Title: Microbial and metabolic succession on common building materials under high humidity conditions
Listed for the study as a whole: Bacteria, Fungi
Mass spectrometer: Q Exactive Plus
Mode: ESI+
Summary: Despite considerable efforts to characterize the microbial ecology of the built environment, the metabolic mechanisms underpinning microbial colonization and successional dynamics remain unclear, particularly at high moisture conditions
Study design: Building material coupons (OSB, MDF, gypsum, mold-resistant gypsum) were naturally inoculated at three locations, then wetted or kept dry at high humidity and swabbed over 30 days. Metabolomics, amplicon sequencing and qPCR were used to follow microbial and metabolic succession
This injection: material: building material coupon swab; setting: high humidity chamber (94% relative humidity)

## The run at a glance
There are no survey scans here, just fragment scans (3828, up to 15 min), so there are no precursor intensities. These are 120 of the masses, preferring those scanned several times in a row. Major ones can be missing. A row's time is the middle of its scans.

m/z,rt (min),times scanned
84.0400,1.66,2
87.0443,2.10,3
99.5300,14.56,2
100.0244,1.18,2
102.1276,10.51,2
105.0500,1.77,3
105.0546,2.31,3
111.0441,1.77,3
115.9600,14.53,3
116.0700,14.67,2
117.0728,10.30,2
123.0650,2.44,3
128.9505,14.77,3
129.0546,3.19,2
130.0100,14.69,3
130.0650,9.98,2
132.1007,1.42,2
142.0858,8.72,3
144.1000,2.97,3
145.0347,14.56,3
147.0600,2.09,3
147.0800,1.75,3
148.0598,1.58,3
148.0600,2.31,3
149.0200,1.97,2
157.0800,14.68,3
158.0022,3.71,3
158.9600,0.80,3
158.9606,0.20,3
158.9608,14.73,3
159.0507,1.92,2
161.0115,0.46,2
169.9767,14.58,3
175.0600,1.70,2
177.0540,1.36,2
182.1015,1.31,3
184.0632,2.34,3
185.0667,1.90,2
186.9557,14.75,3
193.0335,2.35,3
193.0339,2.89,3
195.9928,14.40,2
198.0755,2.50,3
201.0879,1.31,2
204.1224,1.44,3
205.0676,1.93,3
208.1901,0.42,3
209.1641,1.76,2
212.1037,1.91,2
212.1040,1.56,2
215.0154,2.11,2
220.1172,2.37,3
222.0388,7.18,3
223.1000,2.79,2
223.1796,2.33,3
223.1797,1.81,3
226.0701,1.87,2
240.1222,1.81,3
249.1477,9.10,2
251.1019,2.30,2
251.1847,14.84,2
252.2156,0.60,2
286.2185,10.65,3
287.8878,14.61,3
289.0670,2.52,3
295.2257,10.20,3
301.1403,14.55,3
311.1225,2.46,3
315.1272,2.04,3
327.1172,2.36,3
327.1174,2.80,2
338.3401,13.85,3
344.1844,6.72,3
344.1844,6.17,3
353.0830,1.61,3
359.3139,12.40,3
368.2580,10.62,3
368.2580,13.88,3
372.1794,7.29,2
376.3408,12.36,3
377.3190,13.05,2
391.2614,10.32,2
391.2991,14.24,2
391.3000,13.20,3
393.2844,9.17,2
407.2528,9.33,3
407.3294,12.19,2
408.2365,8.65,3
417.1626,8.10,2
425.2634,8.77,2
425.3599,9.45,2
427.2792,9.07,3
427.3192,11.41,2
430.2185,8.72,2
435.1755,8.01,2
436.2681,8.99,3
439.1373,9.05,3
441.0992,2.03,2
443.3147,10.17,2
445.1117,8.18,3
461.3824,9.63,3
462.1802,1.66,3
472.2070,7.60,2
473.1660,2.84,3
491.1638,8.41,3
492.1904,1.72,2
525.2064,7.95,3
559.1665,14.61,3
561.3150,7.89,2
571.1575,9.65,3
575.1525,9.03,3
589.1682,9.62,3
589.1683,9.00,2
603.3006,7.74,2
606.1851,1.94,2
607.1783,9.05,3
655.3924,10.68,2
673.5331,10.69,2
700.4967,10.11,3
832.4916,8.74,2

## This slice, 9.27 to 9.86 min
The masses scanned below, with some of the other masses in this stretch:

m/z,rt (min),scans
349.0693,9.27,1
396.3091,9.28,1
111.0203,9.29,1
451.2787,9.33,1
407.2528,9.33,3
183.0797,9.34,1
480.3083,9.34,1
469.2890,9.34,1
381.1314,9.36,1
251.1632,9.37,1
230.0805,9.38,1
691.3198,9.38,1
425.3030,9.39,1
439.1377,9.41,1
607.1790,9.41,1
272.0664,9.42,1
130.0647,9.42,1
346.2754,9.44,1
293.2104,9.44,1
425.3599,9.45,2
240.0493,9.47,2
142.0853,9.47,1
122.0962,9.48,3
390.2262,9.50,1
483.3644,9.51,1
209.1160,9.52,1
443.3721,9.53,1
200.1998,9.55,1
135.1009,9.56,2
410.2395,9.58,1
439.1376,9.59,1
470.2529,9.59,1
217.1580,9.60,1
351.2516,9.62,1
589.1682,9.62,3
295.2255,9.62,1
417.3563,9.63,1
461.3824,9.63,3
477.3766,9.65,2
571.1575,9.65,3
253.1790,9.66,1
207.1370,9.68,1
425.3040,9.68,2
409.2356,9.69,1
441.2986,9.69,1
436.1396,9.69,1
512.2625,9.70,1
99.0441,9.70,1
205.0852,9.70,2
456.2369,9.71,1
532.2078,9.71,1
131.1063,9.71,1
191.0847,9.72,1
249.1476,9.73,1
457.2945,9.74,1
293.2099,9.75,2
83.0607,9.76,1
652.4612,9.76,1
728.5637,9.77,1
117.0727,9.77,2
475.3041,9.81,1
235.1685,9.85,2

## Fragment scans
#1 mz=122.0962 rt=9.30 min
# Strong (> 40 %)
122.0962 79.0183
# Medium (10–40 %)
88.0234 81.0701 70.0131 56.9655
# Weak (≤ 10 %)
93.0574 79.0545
Composition C8H12N+; not identified further. A better scan would help confirm this. Some main peaks are unassigned, so the spectrum may be mixed.

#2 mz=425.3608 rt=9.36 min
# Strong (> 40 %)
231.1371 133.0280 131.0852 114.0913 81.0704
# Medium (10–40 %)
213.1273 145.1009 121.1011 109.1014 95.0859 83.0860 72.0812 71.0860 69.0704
Low-mass fragments fit 145.1009 C11H13+, 131.0852 C10H11+, 121.1011 C9H13+, 114.0913 C6H12NO+, 109.1014 C8H13+, 95.0859 C7H11+, 83.0860 C6H11+, 81.0704 C6H9+, 72.0812 C4H10N+, 71.0860 C5H11+, 69.0704 C5H9+.

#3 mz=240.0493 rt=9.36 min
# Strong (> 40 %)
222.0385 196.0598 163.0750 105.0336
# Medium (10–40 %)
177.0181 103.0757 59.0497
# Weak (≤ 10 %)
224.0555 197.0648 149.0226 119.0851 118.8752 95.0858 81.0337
Composition C10H10NO6+; not identified further.
Assigned peaks:
- 222.0385 C10H8NO5+ loss of H2O
- 196.0598 C9H10NO4+ loss of CO2
- 177.0181 C9H5O4+ loss of CH5NO2
- 149.0226 C8H5O3+ loss of C2H5NO3
- 105.0336 C7H5O+

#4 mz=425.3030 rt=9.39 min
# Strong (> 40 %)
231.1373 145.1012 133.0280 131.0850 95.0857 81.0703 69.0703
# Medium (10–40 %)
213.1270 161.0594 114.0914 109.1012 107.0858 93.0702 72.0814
Tentative composition C28H41O3+. A better scan would help confirm this.
Assigned peaks:
- 231.1373 C15H19O2+
- 213.1270 C15H17O+
- 161.0594 C10H9O2+
- 145.1012 C11H13+
- 133.0280 C8H5O2+
- 131.0850 C10H11+
- 109.1012 C8H13+
- 107.0858 C8H11+
- 95.0857 C7H11+
- 93.0702 C7H9+
- 81.0703 C6H9+
- 69.0703 C5H9+

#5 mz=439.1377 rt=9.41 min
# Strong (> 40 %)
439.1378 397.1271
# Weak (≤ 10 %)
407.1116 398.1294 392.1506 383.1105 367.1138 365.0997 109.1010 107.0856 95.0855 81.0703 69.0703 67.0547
Ion C24H23O8+, likely [M+H]+ of C24H22O8; structure open.
Assigned peaks:
- 439.1378 precursor
- 407.1116 C23H19O7+ loss of CH4O
- 397.1271 C22H21O7+ loss of C2H2O
- 383.1105 C21H19O7+ loss of C3H4O
- 95.0855 C7H11+
- 81.0703 C6H9+
- 69.0703 C5H9+

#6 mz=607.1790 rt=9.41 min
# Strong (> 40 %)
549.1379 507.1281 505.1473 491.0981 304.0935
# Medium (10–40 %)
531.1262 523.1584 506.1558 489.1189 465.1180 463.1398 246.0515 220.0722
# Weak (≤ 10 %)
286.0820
Composition C32H31O12+; not identified further. Class: Naphthopyrans.
Assigned peaks:
- 549.1379 C29H25O11+ loss of C3H6O
- 531.1262 C29H23O10+ loss of C3H8O2
- 523.1584 C28H27O10+ loss of C4H4O2
- 507.1281 C27H23O10+
- 506.1558 C28H26O9+•
- 505.1473 C28H25O9+
- 491.0981 C26H19O10+
- 489.1189 C27H21O9+
- 465.1180 C25H21O9+
- 463.1398 C26H23O8+
- 304.0935 C16H16O6+•
- 246.0515 C13H10O5+•
- 220.0722 C12H12O4+•

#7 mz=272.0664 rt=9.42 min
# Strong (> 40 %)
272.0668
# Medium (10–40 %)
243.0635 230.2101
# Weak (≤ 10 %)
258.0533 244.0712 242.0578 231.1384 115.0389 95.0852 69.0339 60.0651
Tentative composition C16H11NNaO2+.

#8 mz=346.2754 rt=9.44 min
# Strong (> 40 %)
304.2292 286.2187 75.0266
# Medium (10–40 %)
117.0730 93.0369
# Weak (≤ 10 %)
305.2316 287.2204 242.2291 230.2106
Neutral losses: C3H6 to 304.2292. Tentative formulas, best first: C19H40NO2S+, score 0.12.

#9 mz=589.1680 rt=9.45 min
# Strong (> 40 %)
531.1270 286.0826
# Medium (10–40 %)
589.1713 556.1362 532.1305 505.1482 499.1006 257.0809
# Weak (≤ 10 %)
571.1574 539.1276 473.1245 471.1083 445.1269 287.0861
Ion C32H29O11+, likely [M+H]+ of C32H28O11; structure open. Class: Naphthopyrans.
Assigned peaks:
- 589.1713 precursor
- 571.1574 C32H27O10+ loss of H2O
- 556.1362 C31H24O10+•
- 531.1270 C29H23O10+ loss of C3H6O
- 505.1482 C28H25O9+ loss of C4H4O2
- 499.1006 C28H19O9+ loss of C4H10O2
- 473.1245 C27H21O8+
- 471.1083 C27H19O8+
- 445.1269 C26H21O7+
- 286.0826 C16H14O5+•
- 257.0809 C15H13O4+
Chance of each structure for C32H28O11 [M+H]+:
- Aurasperone E, COc1cc(OC)c2c(O)c3c(=O)cc(C)oc3c(-c3c(OC)cc4cc5c(c(O)c4c3OC)C(=O)CC(C)(O)O5)c2c1 0.07
- Rubasperone F, COc1cc(OC)c2c(O)c3c(=O)cc(C)oc3c(-c3c(OC)cc(OC)c4c(O)c5c(cc34)OC(C)(O)CC5=O)c2c1 0.04
- 2-hydroxydihydronigerone, COc1cc(OC)c2c(O)c3c(c(-c4c5cc(OC)cc(OC)c5c(O)c5c(=O)cc(C)oc45)c2c1)OC(C)(O)CC3=O 0.03
- none of these 0.86

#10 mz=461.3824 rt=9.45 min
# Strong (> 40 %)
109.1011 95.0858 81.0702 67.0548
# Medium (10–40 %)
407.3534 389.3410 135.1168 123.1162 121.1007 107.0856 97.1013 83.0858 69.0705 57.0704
Tentative composition C26H53O6+.
Assigned peaks:
- 407.3534 C26H47O3+ loss of 3 H2O
- 389.3410 C26H45O2+
- 135.1168 C10H15+
- 123.1162 C9H15+
- 121.1007 C9H13+
- 109.1011 C8H13+
- 107.0856 C8H11+
- 97.1013 C7H13+
- 95.0858 C7H11+
- 83.0858 C6H11+
- 81.0702 C6H9+
- 69.0705 C5H9+
- 67.0548 C5H7+
- 57.0704 C4H9+
Chance of each structure for C26H52O6 [M+H]+:
- [1,2,2,3,3-pentakis(hydroxymethyl)cycloicosyl]methanol, OCC1(CO)CCCCCCCCCCCCCCCCCC(CO)(CO)C1(CO)CO 0.10
- none of these 0.90

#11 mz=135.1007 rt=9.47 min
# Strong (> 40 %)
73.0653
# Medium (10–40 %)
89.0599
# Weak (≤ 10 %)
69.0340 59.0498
[M+H]+ of C6H14O3, probably 2-(2-Ethoxyethoxy)ethanol, CCOCCOCCO. Class: Organooxygen compounds.
Assigned peaks:
- 89.0599 C4H9O2+ loss of C2H6O
- 73.0653 C4H9O+ (*CCOCC)
- 69.0340 C4H5O+
- 59.0498 C3H7O+ loss of C3H8O2
Chance of each structure for C6H14O3 [M+H]+:
- 2-(2-Ethoxyethoxy)ethanol, CCOCCOCCO 0.80
- none of these 0.20

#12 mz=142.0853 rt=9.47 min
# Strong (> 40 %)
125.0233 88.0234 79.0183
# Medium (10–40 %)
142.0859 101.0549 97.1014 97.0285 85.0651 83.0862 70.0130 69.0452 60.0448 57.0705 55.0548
Composition C7H12NO2+; not identified further.

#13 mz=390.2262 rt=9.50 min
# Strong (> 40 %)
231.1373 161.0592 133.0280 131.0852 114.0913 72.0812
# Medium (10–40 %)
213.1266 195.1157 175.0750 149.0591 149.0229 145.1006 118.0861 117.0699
Composition C22H32NO5+; not identified further. Class: Naphthofurans.
Assigned peaks:
- 231.1373 C15H19O2+
- 213.1266 C15H17O+
- 175.0750 C11H11O2+
- 161.0592 C10H9O2+
- 149.0591 C9H9O2+
- 149.0229 C8H5O3+
- 145.1006 C11H13+
- 133.0280 C8H5O2+
- 131.0852 C10H11+
- 118.0861 C5H12NO2+
- 117.0699 C9H9+
- 114.0913 C6H12NO+
- 72.0812 C4H10N+

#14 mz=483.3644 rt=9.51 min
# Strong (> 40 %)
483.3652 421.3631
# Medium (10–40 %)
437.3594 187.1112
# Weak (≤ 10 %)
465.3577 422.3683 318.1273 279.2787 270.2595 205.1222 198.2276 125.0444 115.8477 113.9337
Ion C26H52NaO6+, likely [M+Na]+ of C26H52O6; structure open. A better scan would help confirm this.
Assigned peaks:
- 483.3652 precursor
- 437.3594 C25H50NaO4+ loss of CH2O2
- 421.3631 C25H50NaO3+ loss of CH2O3
- 205.1222 C13H17O2+
- 187.1112 C13H15O+
- 125.0444 C3H9O5+

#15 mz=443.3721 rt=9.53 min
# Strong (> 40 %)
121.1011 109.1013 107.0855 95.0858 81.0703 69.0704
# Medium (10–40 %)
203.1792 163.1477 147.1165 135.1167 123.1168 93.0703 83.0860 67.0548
Tentative composition C26H51O5+.
Assigned peaks:
- 203.1792 C15H23+
- 163.1477 C12H19+
- 147.1165 C11H15+
- 135.1167 C10H15+
- 123.1168 C9H15+
- 121.1011 C9H13+
- 109.1013 C8H13+
- 107.0855 C8H11+
- 95.0858 C7H11+
- 93.0703 C7H9+
- 83.0860 C6H11+
- 81.0703 C6H9+
- 69.0704 C5H9+
- 67.0548 C5H7+

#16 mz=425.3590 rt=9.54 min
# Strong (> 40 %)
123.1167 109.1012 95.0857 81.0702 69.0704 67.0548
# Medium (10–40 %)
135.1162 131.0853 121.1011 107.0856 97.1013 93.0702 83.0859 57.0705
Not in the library, but it fragments like MG 24:1 offset by -16.0313 = -CH4. 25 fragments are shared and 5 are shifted. Formula C26H48O4, [M+H]+. Treat the relationship as a lead only.
Assigned peaks:
- 135.1162 C10H15+
- 131.0853 C10H11+
- 123.1167 C9H15+
- 121.1011 C9H13+
- 109.1012 C8H13+
- 107.0856 C8H11+
- 97.1013 C7H13+
- 95.0857 C7H11+
- 93.0702 C7H9+
- 83.0859 C6H11+
- 81.0702 C6H9+
- 69.0704 C5H9+
- 67.0548 C5H7+
- 57.0705 C4H9+

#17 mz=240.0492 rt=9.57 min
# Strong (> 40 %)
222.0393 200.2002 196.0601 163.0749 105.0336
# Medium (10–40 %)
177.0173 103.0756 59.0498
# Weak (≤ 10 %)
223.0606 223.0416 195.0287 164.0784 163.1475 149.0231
Composition C10H10NO6+; not identified further.
Assigned peaks:
- 222.0393 C10H8NO5+ loss of H2O
- 196.0601 C9H10NO4+ loss of CO2
- 195.0287 C9H7O5+ loss of CH3NO
- 177.0173 C9H5O4+ loss of CH5NO2
- 149.0231 C8H5O3+ loss of C2H5NO3
- 105.0336 C7H5O+

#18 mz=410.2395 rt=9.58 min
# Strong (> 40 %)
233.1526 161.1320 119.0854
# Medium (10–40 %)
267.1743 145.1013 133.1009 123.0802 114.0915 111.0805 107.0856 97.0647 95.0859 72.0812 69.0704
Low-mass fragments fit 161.1320 C12H17+, 145.1013 C11H13+, 133.1009 C10H13+, 119.0854 C9H11+, 114.0915 C6H12NO+, 111.0805 C7H11O+, 107.0856 C8H11+, 97.0647 C6H9O+, 95.0859 C7H11+, 72.0812 C4H10N+, 69.0704 C5H9+.

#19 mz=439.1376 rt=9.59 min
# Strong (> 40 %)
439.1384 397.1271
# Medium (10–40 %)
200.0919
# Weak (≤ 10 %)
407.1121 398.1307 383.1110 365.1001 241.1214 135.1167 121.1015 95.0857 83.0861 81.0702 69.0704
Ion C24H23O8+, likely [M+H]+ of C24H22O8; structure open.
Assigned peaks:
- 439.1384 precursor
- 407.1121 C23H19O7+ loss of CH4O
- 397.1271 C22H21O7+ loss of C2H2O
- 383.1110 C21H19O7+ loss of C3H4O
- 365.1001 C21H17O6+ loss of C3H6O2
- 241.1214 C16H17O2+
- 135.1167 C10H15+
- 121.1015 C9H13+
- 95.0857 C7H11+
- 83.0861 C6H11+
- 81.0702 C6H9+
- 69.0704 C5H9+

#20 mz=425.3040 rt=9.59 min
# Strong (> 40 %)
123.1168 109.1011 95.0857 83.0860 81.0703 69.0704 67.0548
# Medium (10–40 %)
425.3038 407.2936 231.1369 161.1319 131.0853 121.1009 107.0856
Composition C28H41O3+; not identified further.
Assigned peaks:
- 425.3038 precursor
- 407.2936 C28H39O2+ loss of H2O
- 231.1369 C15H19O2+
- 161.1319 C12H17+
- 131.0853 C10H11+
- 123.1168 C9H15+
- 121.1009 C9H13+
- 109.1011 C8H13+
- 107.0856 C8H11+
- 95.0857 C7H11+
- 83.0860 C6H11+
- 81.0703 C6H9+
- 69.0704 C5H9+
- 67.0548 C5H7+

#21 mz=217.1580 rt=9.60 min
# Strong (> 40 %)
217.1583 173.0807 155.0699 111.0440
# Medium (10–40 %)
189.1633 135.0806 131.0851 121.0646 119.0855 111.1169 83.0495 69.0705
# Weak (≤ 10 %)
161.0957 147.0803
Tentative composition C15H21O+.

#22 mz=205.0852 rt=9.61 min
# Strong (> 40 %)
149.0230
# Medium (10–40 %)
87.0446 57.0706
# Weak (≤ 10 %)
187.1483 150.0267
Composition C12H13O3+; not identified further.
Assigned peaks:
- 149.0230 C8H5O3+ loss of C4H8
- 87.0446 C4H7O2+
- 57.0706 C4H9+

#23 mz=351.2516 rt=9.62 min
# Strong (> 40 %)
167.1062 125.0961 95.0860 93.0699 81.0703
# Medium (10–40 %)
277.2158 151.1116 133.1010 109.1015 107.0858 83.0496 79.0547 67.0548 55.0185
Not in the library, but it fragments like FA 18:3;O offset by +56.0262 = +C3H4O. 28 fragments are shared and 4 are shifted. Ion C21H35O4+, neutral C21H34O4. The link is tentative.
Assigned peaks:
- 277.2158 C18H29O2+ loss of C3H6O2
- 167.1062 C10H15O2+
- 151.1116 C10H15O+
- 133.1010 C10H13+
- 125.0961 C8H13O+
- 109.1015 C8H13+
- 107.0858 C8H11+
- 95.0860 C7H11+
- 93.0699 C7H9+
- 83.0496 C5H7O+
- 81.0703 C6H9+
- 79.0547 C6H7+
- 67.0548 C5H7+

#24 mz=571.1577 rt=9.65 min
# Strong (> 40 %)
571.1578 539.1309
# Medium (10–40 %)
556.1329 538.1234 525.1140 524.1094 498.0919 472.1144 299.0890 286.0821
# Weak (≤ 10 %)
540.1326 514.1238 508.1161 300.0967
Composition C32H27O10+; not identified further. Class: Naphthopyrans.
Assigned peaks:
- 571.1578 precursor
- 539.1309 C31H23O9+ loss of CH4O
- 538.1234 C31H22O9+•
- 524.1094 C30H20O9+•
- 514.1238 C29H22O9+•
- 508.1161 C30H20O8+•
- 498.0919 C28H18O9+•
- 472.1144 C27H20O8+•
- 286.0821 C16H14O5+•

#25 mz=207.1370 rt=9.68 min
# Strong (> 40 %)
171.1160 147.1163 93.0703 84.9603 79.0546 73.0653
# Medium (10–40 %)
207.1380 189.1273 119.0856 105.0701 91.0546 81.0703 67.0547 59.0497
Composition C13H19O2+; not identified further.
Assigned peaks:
- 207.1380 precursor
- 189.1273 C13H17O+ loss of H2O
- 171.1160 C13H15+ loss of 2 H2O
- 147.1163 C11H15+ loss of C2H4O2
- 119.0856 C9H11+ loss of C4H8O2
- 105.0701 C8H9+
- 93.0703 C7H9+
- 91.0546 C7H7+
- 81.0703 C6H9+
- 79.0546 C6H7+
- 73.0653 C4H9O+
- 67.0547 C5H7+
- 59.0497 C3H7O+

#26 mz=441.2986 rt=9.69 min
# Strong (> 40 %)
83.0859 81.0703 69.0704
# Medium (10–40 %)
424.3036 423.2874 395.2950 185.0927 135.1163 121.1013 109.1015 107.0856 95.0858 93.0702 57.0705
Composition C28H41O4+; not identified further. A better scan would help confirm this.
Assigned peaks:
- 423.2874 C28H39O3+ loss of H2O
- 395.2950 C27H39O2+ loss of CH2O2
- 135.1163 C10H15+
- 121.1013 C9H13+
- 109.1015 C8H13+
- 107.0856 C8H11+
- 95.0858 C7H11+
- 93.0702 C7H9+
- 83.0859 C6H11+
- 81.0703 C6H9+
- 69.0704 C5H9+
- 57.0705 C4H9+

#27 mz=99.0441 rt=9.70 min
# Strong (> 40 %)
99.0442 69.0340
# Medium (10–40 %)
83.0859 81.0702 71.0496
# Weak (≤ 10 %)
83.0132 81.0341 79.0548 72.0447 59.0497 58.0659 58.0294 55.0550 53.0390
Tentative composition C5H7O2+.
Assigned peaks:
- 99.0442 precursor
- 83.0132 C4H3O2+ loss of CH4
- 81.0341 C5H5O+ loss of H2O
- 71.0496 C4H7O+ loss of CO
- 69.0340 C4H5O+ loss of CH2O
- 55.0550 C4H7+ loss of CO2

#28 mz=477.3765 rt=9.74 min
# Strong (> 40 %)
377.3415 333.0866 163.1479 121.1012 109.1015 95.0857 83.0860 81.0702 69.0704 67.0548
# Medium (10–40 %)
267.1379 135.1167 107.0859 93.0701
Low-mass fragments fit 163.1479 C12H19+, 135.1167 C10H15+, 121.1012 C9H13+, 109.1015 C8H13+, 107.0859 C8H11+, 95.0857 C7H11+, 93.0701 C7H9+, 83.0860 C6H11+, 81.0702 C6H9+, 69.0704 C5H9+, 67.0548 C5H7+.

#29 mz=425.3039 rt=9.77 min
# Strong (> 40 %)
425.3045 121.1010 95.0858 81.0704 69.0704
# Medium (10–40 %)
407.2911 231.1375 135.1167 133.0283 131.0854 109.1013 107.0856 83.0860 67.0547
Composition C28H41O3+; not identified further.
Assigned peaks:
- 425.3045 precursor
- 231.1375 C15H19O2+
- 135.1167 C10H15+
- 133.0283 C8H5O2+
- 131.0854 C10H11+
- 121.1010 C9H13+
- 109.1013 C8H13+
- 107.0856 C8H11+
- 95.0858 C7H11+
- 83.0860 C6H11+
- 81.0704 C6H9+
- 69.0704 C5H9+
- 67.0547 C5H7+

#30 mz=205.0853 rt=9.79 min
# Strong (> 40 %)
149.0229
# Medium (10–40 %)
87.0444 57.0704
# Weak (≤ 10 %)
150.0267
Composition C12H13O3+; not identified further.
Assigned peaks:
- 149.0229 C8H5O3+ loss of C4H8
- 87.0444 C4H7O2+
- 57.0704 C4H9+

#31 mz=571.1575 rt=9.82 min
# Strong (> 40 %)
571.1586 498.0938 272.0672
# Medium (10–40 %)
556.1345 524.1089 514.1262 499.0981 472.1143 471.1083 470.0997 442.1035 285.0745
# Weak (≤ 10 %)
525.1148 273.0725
Ion C32H27O10+, likely [M+H]+ of C32H26O10; structure open. Class: Naphthopyrans.
Assigned peaks:
- 571.1586 precursor
- 556.1345 C31H24O10+•
- 524.1089 C30H20O9+•
- 514.1262 C29H22O9+•
- 498.0938 C28H18O9+•
- 472.1143 C27H20O8+•
- 471.1083 C27H19O8+
- 470.0997 C27H18O8+•
- 442.1035 C26H18O7+•
- 285.0745 C16H13O5+
- 272.0672 C15H12O5+•
Chance of each structure for C32H26O10 [M+H]+:
- Aurasperone A, COc1cc(OC)c2c(O)c3c(=O)cc(C)oc3c(-c3c(OC)cc4cc5oc(C)cc(=O)c5c(O)c4c3OC)c2c1 0.10
- Rubasperone C, COc1cc(OC)c2c(c1)c(-c1c(OC)cc(OC)c3c(O)c4c(=O)cc(C)oc4cc13)c(O)c1c(=O)cc(C)oc12 0.04
- Nigerone, COc1cc(OC)c2c(O)c3c(=O)cc(C)oc3c(-c3c4cc(OC)cc(OC)c4c(O)c4c(=O)cc(C)oc34)c2c1 0.04
- COc1cc(OC)c2c(O)c3c(=O)cc(C)oc3cc2c1-c1c(OC)cc(OC)c2c(O)c3c(=O)cc(C)oc3cc12 0.03
- none of these 0.79

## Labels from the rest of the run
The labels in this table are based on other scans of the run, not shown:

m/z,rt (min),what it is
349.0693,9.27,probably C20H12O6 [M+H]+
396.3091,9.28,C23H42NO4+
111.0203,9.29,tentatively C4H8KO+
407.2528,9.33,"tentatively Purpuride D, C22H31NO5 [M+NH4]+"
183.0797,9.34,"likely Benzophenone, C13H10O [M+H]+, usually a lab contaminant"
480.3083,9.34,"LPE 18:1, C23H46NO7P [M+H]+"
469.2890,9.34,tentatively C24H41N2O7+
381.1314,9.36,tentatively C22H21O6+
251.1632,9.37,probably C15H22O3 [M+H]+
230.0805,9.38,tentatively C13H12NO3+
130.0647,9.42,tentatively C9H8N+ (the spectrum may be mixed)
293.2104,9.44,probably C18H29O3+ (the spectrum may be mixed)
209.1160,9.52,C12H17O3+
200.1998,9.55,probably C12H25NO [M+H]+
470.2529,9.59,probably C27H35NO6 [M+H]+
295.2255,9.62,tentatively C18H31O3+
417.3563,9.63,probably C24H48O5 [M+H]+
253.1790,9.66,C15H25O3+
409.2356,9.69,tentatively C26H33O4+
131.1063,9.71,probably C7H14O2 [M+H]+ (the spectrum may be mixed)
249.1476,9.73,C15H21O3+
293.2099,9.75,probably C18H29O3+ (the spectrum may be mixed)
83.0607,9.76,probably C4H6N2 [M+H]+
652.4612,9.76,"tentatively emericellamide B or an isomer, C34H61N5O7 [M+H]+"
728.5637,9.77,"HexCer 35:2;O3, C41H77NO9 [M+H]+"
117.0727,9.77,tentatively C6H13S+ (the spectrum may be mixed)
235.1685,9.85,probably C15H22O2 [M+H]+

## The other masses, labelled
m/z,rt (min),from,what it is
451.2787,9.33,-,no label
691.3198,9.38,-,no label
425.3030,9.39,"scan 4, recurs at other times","tentatively C28H41O3+ (perhaps background, or a peak's tail)"
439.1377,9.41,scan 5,probably C24H22O8 [M+H]+
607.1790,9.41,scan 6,C32H31O12+
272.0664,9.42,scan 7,tentatively C16H11NNaO2+
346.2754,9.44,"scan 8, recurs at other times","no label (perhaps background, or a peak's tail)"
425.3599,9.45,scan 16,probably C26H48O4 [M+H]+
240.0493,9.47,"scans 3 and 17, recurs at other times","C10H10NO6+ (perhaps background, or a peak's tail)"
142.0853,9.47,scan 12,probably C7H12NO2+
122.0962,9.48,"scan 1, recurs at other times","probably C8H12N+ (the spectrum may be mixed) (perhaps background, or a peak's tail)"
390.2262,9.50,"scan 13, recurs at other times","C22H32NO5+ (perhaps background, or a peak's tail)"
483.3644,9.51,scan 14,probably C26H52O6 [M+Na]+
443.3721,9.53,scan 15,tentatively C26H51O5+
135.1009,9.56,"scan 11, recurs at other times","likely 2-(2-Ethoxyethoxy)ethanol, C6H14O3 [M+H]+, usually a lab contaminant (perhaps background, or a peak's tail)"
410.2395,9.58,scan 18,no label
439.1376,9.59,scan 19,probably C24H22O8 [M+H]+
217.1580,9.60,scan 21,tentatively C15H21O+
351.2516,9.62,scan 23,C21H35O4+
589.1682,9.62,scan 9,probably C32H28O11 [M+H]+
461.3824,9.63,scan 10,tentatively C26H53O6+
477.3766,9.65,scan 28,no label
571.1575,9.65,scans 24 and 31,probably C32H26O10 [M+H]+
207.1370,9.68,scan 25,C13H19O2+
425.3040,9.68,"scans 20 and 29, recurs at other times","C28H41O3+ (perhaps background, or a peak's tail)"
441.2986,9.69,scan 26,probably C28H41O4+
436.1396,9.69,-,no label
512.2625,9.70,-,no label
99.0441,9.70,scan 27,tentatively C5H7O2+
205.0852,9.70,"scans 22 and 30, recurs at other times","C12H13O3+ (perhaps background, or a peak's tail)"
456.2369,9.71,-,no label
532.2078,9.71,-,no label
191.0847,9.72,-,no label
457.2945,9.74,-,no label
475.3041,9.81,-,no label